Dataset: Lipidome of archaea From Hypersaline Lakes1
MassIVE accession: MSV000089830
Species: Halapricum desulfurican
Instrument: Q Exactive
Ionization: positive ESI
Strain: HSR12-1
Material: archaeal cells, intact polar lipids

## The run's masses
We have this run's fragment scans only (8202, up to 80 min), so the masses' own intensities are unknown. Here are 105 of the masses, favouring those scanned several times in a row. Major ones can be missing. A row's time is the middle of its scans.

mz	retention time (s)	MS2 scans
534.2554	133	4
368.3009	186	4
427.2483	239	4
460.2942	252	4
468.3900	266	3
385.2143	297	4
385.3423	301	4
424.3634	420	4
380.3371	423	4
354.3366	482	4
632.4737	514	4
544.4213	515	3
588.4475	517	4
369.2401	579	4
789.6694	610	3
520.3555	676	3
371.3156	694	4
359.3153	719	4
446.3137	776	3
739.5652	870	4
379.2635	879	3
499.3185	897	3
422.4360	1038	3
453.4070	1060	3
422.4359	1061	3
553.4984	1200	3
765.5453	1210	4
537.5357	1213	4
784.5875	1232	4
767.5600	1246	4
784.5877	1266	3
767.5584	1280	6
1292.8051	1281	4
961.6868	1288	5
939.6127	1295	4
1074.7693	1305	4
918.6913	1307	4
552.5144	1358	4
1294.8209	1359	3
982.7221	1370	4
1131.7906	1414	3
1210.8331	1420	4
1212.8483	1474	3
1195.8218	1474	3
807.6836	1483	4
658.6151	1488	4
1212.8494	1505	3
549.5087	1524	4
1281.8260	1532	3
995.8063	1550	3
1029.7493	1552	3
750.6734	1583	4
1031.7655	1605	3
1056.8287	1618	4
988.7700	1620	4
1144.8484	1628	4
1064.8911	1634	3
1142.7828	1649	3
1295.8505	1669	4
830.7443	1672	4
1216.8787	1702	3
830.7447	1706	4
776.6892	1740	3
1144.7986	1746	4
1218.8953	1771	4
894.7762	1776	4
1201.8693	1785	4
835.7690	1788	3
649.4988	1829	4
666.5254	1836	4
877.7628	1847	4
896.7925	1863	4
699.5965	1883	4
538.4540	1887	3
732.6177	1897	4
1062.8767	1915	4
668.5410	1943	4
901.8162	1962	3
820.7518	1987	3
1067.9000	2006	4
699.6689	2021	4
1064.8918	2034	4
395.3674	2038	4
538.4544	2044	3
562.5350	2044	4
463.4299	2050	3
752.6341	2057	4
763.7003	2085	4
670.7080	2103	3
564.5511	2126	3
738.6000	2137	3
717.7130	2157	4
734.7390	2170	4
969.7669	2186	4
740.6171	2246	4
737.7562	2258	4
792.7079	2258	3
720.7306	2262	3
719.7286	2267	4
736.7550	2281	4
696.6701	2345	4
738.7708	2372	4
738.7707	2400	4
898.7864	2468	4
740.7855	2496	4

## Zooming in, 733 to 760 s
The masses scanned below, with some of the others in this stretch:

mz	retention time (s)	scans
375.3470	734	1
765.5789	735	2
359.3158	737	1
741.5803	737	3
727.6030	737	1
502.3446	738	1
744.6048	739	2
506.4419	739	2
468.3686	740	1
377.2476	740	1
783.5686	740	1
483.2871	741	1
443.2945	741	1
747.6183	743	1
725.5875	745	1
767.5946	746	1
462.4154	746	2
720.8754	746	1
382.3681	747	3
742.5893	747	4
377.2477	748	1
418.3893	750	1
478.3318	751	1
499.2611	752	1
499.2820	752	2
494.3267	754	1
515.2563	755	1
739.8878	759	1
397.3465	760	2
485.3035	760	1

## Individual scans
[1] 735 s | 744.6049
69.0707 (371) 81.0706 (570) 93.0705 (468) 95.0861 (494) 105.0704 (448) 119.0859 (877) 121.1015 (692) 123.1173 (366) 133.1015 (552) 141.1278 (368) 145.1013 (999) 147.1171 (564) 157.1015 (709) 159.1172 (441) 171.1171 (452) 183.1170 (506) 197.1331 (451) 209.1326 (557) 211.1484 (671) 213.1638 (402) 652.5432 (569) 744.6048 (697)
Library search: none. No confident formula. Small ions: 171.1171 C13H15+, 159.1172 C12H15+, 157.1015 C12H13+, 147.1171 C11H15+, 141.1278 C9H17O+, 133.1015 C10H13+, 123.1173 C9H15+, 121.1015 C9H13+, 119.0859 C9H11+, 105.0704 C8H9+, 95.0861 C7H11+, 93.0705 C7H9+, 81.0706 C6H9+.

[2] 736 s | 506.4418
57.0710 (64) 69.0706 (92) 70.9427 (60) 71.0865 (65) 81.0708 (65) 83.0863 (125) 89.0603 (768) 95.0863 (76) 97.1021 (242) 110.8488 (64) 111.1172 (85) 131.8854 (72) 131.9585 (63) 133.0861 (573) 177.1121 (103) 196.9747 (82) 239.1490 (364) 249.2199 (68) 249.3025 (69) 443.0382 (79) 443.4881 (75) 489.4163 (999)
Likely formula C28H56O6 ([M+NH4]+, ion C28H60NO6+). Class: Organooxygen compounds.
Ranked candidates for C28H56O6 [M+NH4]+: CCCCCCCCC=CCCCCCCCCOCCOCCOCCOCCOCCO (0.49) | other (0.51)
Peak assignments: 57.0710 = C4H9+ | 69.0706 = C5H9+ | 71.0865 = C5H11+ | 81.0708 = C6H9+ | 83.0863 = C6H11+ | 95.0863 = C7H11+ | 97.1021 = C7H13+ | 111.1172 = C8H15+ | 489.4163 = C28H57O6+ (loss of NH3)

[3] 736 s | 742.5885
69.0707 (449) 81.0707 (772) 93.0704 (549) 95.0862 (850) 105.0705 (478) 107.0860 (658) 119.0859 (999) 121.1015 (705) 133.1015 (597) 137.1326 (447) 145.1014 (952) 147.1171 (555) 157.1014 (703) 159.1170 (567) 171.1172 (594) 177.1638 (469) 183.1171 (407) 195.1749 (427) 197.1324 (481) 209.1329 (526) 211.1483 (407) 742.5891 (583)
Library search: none. No confident formula. Small ions: 171.1172 C13H15+, 147.1171 C11H15+, 145.1014 C11H13+, 137.1326 C10H17+, 133.1015 C10H13+, 121.1015 C9H13+, 119.0859 C9H11+, 107.0860 C8H11+, 105.0705 C8H9+, 95.0862 C7H11+, 93.0704 C7H9+, 81.0707 C6H9+.

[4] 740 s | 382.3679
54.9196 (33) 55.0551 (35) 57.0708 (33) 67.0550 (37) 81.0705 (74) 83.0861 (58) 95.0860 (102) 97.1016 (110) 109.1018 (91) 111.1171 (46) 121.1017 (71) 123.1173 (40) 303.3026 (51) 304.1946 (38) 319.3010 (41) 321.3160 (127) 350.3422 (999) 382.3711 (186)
The ion is C24H48NO2+.

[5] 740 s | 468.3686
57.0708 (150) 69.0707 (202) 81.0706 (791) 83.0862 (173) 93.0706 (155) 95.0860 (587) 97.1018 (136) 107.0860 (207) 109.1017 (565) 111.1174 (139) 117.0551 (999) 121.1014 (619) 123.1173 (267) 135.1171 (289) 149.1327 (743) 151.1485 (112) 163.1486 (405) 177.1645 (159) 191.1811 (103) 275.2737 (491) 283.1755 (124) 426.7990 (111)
Likely formula C27H46O5 ([M+NH4]+, ion C27H50NO5+). Class: Prenol lipids.
Peak assignments: 57.0708 = C4H9+ | 69.0707 = C5H9+ | 81.0706 = C6H9+ | 83.0862 = C6H11+ | 93.0706 = C7H9+ | 95.0860 = C7H11+ | 97.1018 = C7H13+ | 107.0860 = C8H11+ | 109.1017 = C8H13+ | 111.1174 = C8H15+ | 117.0551 = C5H9O3+ | 121.1014 = C9H13+ | 123.1173 = C9H15+ | 135.1171 = C10H15+ | 149.1327 = C11H17+ | 151.1485 = C11H19+ | 163.1486 = C12H19+ | 177.1645 = C13H21+ | 191.1811 = C14H23+ | 275.2737 = C20H35+

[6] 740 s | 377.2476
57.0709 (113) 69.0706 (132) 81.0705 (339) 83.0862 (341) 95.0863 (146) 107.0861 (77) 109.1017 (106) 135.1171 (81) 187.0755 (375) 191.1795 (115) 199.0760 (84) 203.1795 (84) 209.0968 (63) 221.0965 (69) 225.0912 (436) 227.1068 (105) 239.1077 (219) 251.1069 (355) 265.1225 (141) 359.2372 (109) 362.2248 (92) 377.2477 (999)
Best ion formula, uncertain: C26H33O2+.
Ranked candidates for C26H32O2 [M+H]+: CC(C)=CCCC(C)=CCCC(C)=CCC1=C(C)C(=O)c2ccccc2C1=O (0.38) | CC(C)=CCCC(C)=CCCC1(C)C=Cc2c(C)c(O)c3ccccc3c2O1 (0.08) | other (0.54)
Peak assignments: 57.0709 = C4H9+ | 69.0706 = C5H9+ | 81.0705 = C6H9+ | 83.0862 = C6H11+ | 95.0863 = C7H11+ | 107.0861 = C8H11+ | 109.1017 = C8H13+ | 135.1171 = C10H15+ | 187.0755 = C12H11O2+ | 191.1795 = C14H23+ | 199.0760 = C13H11O2+ | 203.1795 = C15H23+ | 209.0968 = C15H13O+ | 221.0965 = C16H13O+ | 225.0912 = C15H13O2+ | 227.1068 = C15H15O2+ | 239.1077 = C16H15O2+ | 251.1069 = C17H15O2+ | 362.2248 = C25H30O2+• | 377.2477 = precursor

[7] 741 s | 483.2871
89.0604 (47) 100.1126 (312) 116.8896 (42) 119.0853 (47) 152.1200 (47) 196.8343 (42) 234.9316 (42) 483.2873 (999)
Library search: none. No confident formula. Small ions: 100.1126 C6H14N+, 89.0604 C4H9O2+.

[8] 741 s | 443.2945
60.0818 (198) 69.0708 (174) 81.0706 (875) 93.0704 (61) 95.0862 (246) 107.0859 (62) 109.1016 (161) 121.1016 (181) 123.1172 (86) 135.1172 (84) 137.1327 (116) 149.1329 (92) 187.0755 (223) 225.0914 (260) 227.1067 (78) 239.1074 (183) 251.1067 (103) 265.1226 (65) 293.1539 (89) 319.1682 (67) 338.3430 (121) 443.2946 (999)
The ion is C31H39O2+. Class: Prenol lipids.
Peak assignments: 69.0708 = C5H9+ | 81.0706 = C6H9+ | 93.0704 = C7H9+ | 95.0862 = C7H11+ | 107.0859 = C8H11+ | 109.1016 = C8H13+ | 121.1016 = C9H13+ | 123.1172 = C9H15+ | 135.1172 = C10H15+ | 137.1327 = C10H17+ | 149.1329 = C11H17+ | 187.0755 = C12H11O2+ | 225.0914 = C15H13O2+ | 239.1074 = C16H15O2+ | 265.1226 = C18H17O2+ | 443.2946 = precursor

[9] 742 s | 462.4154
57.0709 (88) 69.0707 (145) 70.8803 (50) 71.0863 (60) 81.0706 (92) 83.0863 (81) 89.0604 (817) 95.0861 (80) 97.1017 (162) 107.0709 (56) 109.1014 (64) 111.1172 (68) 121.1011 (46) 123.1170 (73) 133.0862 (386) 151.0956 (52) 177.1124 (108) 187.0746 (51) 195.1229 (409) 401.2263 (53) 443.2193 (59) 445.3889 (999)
The ion is C26H56NO5+. Class: Organooxygen compounds.
Peak assignments: 57.0709 = C4H9+ | 69.0707 = C5H9+ | 71.0863 = C5H11+ | 81.0706 = C6H9+ | 83.0863 = C6H11+ | 95.0861 = C7H11+ | 97.1017 = C7H13+ | 107.0709 = C4H11O3+ | 109.1014 = C8H13+ | 111.1172 = C8H15+ | 121.1011 = C9H13+ | 123.1170 = C9H15+ | 195.1229 = C8H19O5+

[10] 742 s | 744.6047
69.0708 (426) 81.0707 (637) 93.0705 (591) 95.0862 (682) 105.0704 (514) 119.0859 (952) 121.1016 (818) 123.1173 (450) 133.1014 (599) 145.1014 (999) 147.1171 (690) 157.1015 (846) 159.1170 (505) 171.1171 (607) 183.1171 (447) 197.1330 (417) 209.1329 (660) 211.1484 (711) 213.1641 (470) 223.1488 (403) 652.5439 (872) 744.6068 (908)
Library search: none. No confident formula. Small ions: 157.1015 C12H13+, 147.1171 C11H15+, 145.1014 C11H13+, 133.1014 C10H13+, 123.1173 C9H15+, 121.1016 C9H13+, 119.0859 C9H11+, 105.0704 C8H9+, 95.0862 C7H11+, 93.0705 C7H9+, 81.0707 C6H9+.

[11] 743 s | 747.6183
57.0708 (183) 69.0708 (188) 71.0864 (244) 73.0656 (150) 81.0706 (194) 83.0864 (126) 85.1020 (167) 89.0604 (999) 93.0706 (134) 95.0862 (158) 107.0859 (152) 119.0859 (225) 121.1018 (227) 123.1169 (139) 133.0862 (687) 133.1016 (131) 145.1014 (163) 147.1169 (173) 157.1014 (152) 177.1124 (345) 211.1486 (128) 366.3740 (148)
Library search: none. No confident formula. Small ions: 133.1016 C10H13+, 133.0862 C6H13O3+, 121.1018 C9H13+, 119.0859 C9H11+, 107.0859 C8H11+, 95.0862 C7H11+, 93.0706 C7H9+, 89.0604 C4H9O2+, 85.1020 C6H13+, 83.0864 C6H11+, 81.0706 C6H9+.

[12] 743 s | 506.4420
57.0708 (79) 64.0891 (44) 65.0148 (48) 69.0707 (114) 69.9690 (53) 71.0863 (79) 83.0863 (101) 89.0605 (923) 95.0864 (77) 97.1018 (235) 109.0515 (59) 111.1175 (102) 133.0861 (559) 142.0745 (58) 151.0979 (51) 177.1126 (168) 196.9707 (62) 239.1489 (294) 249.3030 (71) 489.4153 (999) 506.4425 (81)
Likely formula C28H56O6 ([M+NH4]+, ion C28H60NO6+). Class: Organooxygen compounds.
Ranked candidates for C28H56O6 [M+NH4]+: CCCCCCCCC=CCCCCCCCCOCCOCCOCCOCCOCCO (0.49) | other (0.51)
Peak assignments: 57.0708 = C4H9+ | 69.0707 = C5H9+ | 71.0863 = C5H11+ | 83.0863 = C6H11+ | 95.0864 = C7H11+ | 97.1018 = C7H13+ | 111.1175 = C8H15+ | 151.0979 = C6H15O4+ | 506.4425 = precursor

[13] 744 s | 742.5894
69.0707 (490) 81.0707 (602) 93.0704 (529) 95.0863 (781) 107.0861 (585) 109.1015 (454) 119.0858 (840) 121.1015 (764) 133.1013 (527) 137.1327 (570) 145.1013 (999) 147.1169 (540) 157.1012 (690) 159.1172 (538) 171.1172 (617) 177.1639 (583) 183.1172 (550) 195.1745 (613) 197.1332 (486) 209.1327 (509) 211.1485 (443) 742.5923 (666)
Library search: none. No confident formula. Small ions: 171.1172 C13H15+, 159.1172 C12H15+, 137.1327 C10H17+, 133.1013 C10H13+, 121.1015 C9H13+, 119.0858 C9H11+, 109.1015 C8H13+, 107.0861 C8H11+, 95.0863 C7H11+, 93.0704 C7H9+, 81.0707 C6H9+.

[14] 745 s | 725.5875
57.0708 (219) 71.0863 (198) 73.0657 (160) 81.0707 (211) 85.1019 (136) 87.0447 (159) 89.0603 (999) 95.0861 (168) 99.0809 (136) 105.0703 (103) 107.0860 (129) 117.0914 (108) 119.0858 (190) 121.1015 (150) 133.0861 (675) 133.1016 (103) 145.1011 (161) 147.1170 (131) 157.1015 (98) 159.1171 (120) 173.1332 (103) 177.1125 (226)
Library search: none. No confident formula. Small ions: 173.1332 C13H17+, 159.1171 C12H15+, 157.1015 C12H13+, 133.1016 C10H13+, 133.0861 C6H13O3+, 121.1015 C9H13+, 119.0858 C9H11+, 117.0914 C6H13O2+, 107.0860 C8H11+, 105.0703 C8H9+, 99.0809 C6H11O+, 95.0861 C7H11+, 89.0603 C4H9O2+, 87.0447 C4H7O2+, 85.1019 C6H13+, 81.0707 C6H9+, 71.0863 C5H11+.

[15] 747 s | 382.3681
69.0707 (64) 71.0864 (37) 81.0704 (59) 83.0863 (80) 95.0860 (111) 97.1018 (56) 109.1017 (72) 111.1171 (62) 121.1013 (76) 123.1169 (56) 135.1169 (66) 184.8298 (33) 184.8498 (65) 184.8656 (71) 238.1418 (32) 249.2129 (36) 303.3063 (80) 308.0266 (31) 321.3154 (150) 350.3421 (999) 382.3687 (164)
The ion is C24H48NO2+.

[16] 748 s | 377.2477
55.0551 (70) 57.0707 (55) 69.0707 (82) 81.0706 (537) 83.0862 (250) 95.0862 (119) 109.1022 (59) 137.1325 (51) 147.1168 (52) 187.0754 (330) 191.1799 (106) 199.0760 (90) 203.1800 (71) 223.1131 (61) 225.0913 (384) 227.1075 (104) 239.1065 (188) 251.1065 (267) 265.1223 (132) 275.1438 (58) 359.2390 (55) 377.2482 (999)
Best ion formula, uncertain: C26H33O2+.
Ranked candidates for C26H32O2 [M+H]+: CC(C)=CCCC(C)=CCCC(C)=CCC1=C(C)C(=O)c2ccccc2C1=O (0.38) | CC(C)=CCCC(C)=CCCC1(C)C=Cc2c(C)c(O)c3ccccc3c2O1 (0.08) | other (0.54)
Peak assignments: 55.0551 = C4H7+ | 57.0707 = C4H9+ | 69.0707 = C5H9+ | 81.0706 = C6H9+ | 83.0862 = C6H11+ | 95.0862 = C7H11+ | 109.1022 = C8H13+ | 137.1325 = C10H17+ | 147.1168 = C11H15+ | 187.0754 = C12H11O2+ | 191.1799 = C14H23+ | 199.0760 = C13H11O2+ | 203.1800 = C15H23+ | 223.1131 = C16H15O+ | 225.0913 = C15H13O2+ | 227.1075 = C15H15O2+ | 275.1438 = C20H19O+ | 359.2390 = C26H31O+ (loss of H2O) | 377.2482 = precursor

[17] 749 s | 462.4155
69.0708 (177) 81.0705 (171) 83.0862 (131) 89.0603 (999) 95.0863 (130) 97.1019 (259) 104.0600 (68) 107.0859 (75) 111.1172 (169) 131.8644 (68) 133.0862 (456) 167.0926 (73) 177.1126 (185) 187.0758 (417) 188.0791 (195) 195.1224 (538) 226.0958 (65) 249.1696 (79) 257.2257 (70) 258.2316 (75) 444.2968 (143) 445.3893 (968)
[M+NH4]+ of C26H52O5; a weak lead is 2-[2-[2-(2-octadec-9-enoxyethoxy)ethoxy]ethoxy]ethanol, CCCCCCCCC=CCCCCCCCCOCCOCCOCCOCCO or something close to it. Class: Organooxygen compounds.
Peak assignments: 69.0708 = C5H9+ | 81.0705 = C6H9+ | 83.0862 = C6H11+ | 95.0863 = C7H11+ | 97.1019 = C7H13+ | 107.0859 = C8H11+ | 111.1172 = C8H15+ | 167.0926 = C6H15O5+

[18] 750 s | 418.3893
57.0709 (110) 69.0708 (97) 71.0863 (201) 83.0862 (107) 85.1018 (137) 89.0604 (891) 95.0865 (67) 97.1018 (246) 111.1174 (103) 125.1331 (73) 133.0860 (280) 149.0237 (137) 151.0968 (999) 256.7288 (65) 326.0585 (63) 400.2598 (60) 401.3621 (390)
Likely formula C24H48O4 ([M+NH4]+, ion C24H52NO4+). Class: Organooxygen compounds.
Ranked candidates for C24H48O4 [M+NH4]+: 2-[2-[2-[(Z)-octadec-9-enoxy]ethoxy]ethoxy]ethanol, CCCCCCCCC=CCCCCCCCCOCCOCCOCCO (0.44) | other (0.56)
Peak assignments: 57.0709 = C4H9+ | 69.0708 = C5H9+ | 71.0863 = C5H11+ | 83.0862 = C6H11+ | 85.1018 = C6H13+ | 95.0865 = C7H11+ | 97.1018 = C7H13+ | 111.1174 = C8H15+ | 125.1331 = C9H17+ | 151.0968 = C6H15O4+

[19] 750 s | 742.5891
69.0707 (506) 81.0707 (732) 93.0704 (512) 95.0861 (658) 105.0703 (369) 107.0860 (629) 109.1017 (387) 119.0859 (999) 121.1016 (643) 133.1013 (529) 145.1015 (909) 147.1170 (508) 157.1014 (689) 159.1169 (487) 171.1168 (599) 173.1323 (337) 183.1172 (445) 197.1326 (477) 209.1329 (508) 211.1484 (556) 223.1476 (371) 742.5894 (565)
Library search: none. No confident formula. Small ions: 145.1015 C11H13+, 121.1016 C9H13+, 119.0859 C9H11+, 109.1017 C8H13+, 107.0860 C8H11+, 105.0703 C8H9+, 95.0861 C7H11+, 93.0704 C7H9+, 81.0707 C6H9+.

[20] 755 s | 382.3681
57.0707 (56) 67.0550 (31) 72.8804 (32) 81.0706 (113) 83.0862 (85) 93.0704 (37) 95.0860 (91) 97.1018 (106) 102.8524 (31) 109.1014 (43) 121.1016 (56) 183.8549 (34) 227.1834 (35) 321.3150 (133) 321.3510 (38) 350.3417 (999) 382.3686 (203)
The ion is C24H48NO2+.

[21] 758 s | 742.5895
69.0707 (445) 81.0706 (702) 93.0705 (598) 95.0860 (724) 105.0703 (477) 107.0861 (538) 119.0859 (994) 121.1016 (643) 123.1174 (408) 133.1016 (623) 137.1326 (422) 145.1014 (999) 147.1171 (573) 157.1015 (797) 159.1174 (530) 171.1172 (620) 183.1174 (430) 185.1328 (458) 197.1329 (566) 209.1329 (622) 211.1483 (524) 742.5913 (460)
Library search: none. No confident formula. Small ions: 171.1172 C13H15+, 159.1174 C12H15+, 157.1015 C12H13+, 147.1171 C11H15+, 145.1014 C11H13+, 133.1016 C10H13+, 123.1174 C9H15+, 121.1016 C9H13+, 119.0859 C9H11+, 107.0861 C8H11+, 105.0703 C8H9+, 95.0860 C7H11+, 93.0705 C7H9+, 81.0706 C6H9+.

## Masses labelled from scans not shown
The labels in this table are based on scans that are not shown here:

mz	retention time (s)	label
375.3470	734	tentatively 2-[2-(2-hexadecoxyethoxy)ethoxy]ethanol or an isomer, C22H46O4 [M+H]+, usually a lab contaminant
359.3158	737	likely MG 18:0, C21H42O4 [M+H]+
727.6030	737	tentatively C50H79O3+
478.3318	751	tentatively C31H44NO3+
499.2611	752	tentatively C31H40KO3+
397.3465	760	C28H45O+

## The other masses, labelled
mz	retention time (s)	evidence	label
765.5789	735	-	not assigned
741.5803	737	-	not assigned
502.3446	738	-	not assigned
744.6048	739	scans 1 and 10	not assigned
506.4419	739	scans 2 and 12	probably C28H56O6 [M+NH4]+
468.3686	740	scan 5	probably C27H46O5 [M+NH4]+
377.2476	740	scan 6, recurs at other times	tentatively C26H33O2+ (perhaps background, or a peak's tail)
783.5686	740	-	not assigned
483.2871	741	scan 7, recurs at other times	not assigned (perhaps background, or a peak's tail)
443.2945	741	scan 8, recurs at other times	C31H39O2+ (perhaps background, or a peak's tail)
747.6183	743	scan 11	not assigned
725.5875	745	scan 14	not assigned
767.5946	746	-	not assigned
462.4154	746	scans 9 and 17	tentatively 2-[2-[2-(2-octadec-9-enoxyethoxy)ethoxy]ethoxy]ethanol or an isomer, C26H52O5 [M+NH4]+, usually a lab contaminant
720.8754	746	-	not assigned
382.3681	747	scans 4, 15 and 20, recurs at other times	probably C24H48NO2+ (perhaps background, or a peak's tail)
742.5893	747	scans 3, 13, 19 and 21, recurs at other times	not assigned (perhaps background, or a peak's tail)
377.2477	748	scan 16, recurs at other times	tentatively C26H33O2+ (perhaps background, or a peak's tail)
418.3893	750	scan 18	probably C24H48O4 [M+NH4]+
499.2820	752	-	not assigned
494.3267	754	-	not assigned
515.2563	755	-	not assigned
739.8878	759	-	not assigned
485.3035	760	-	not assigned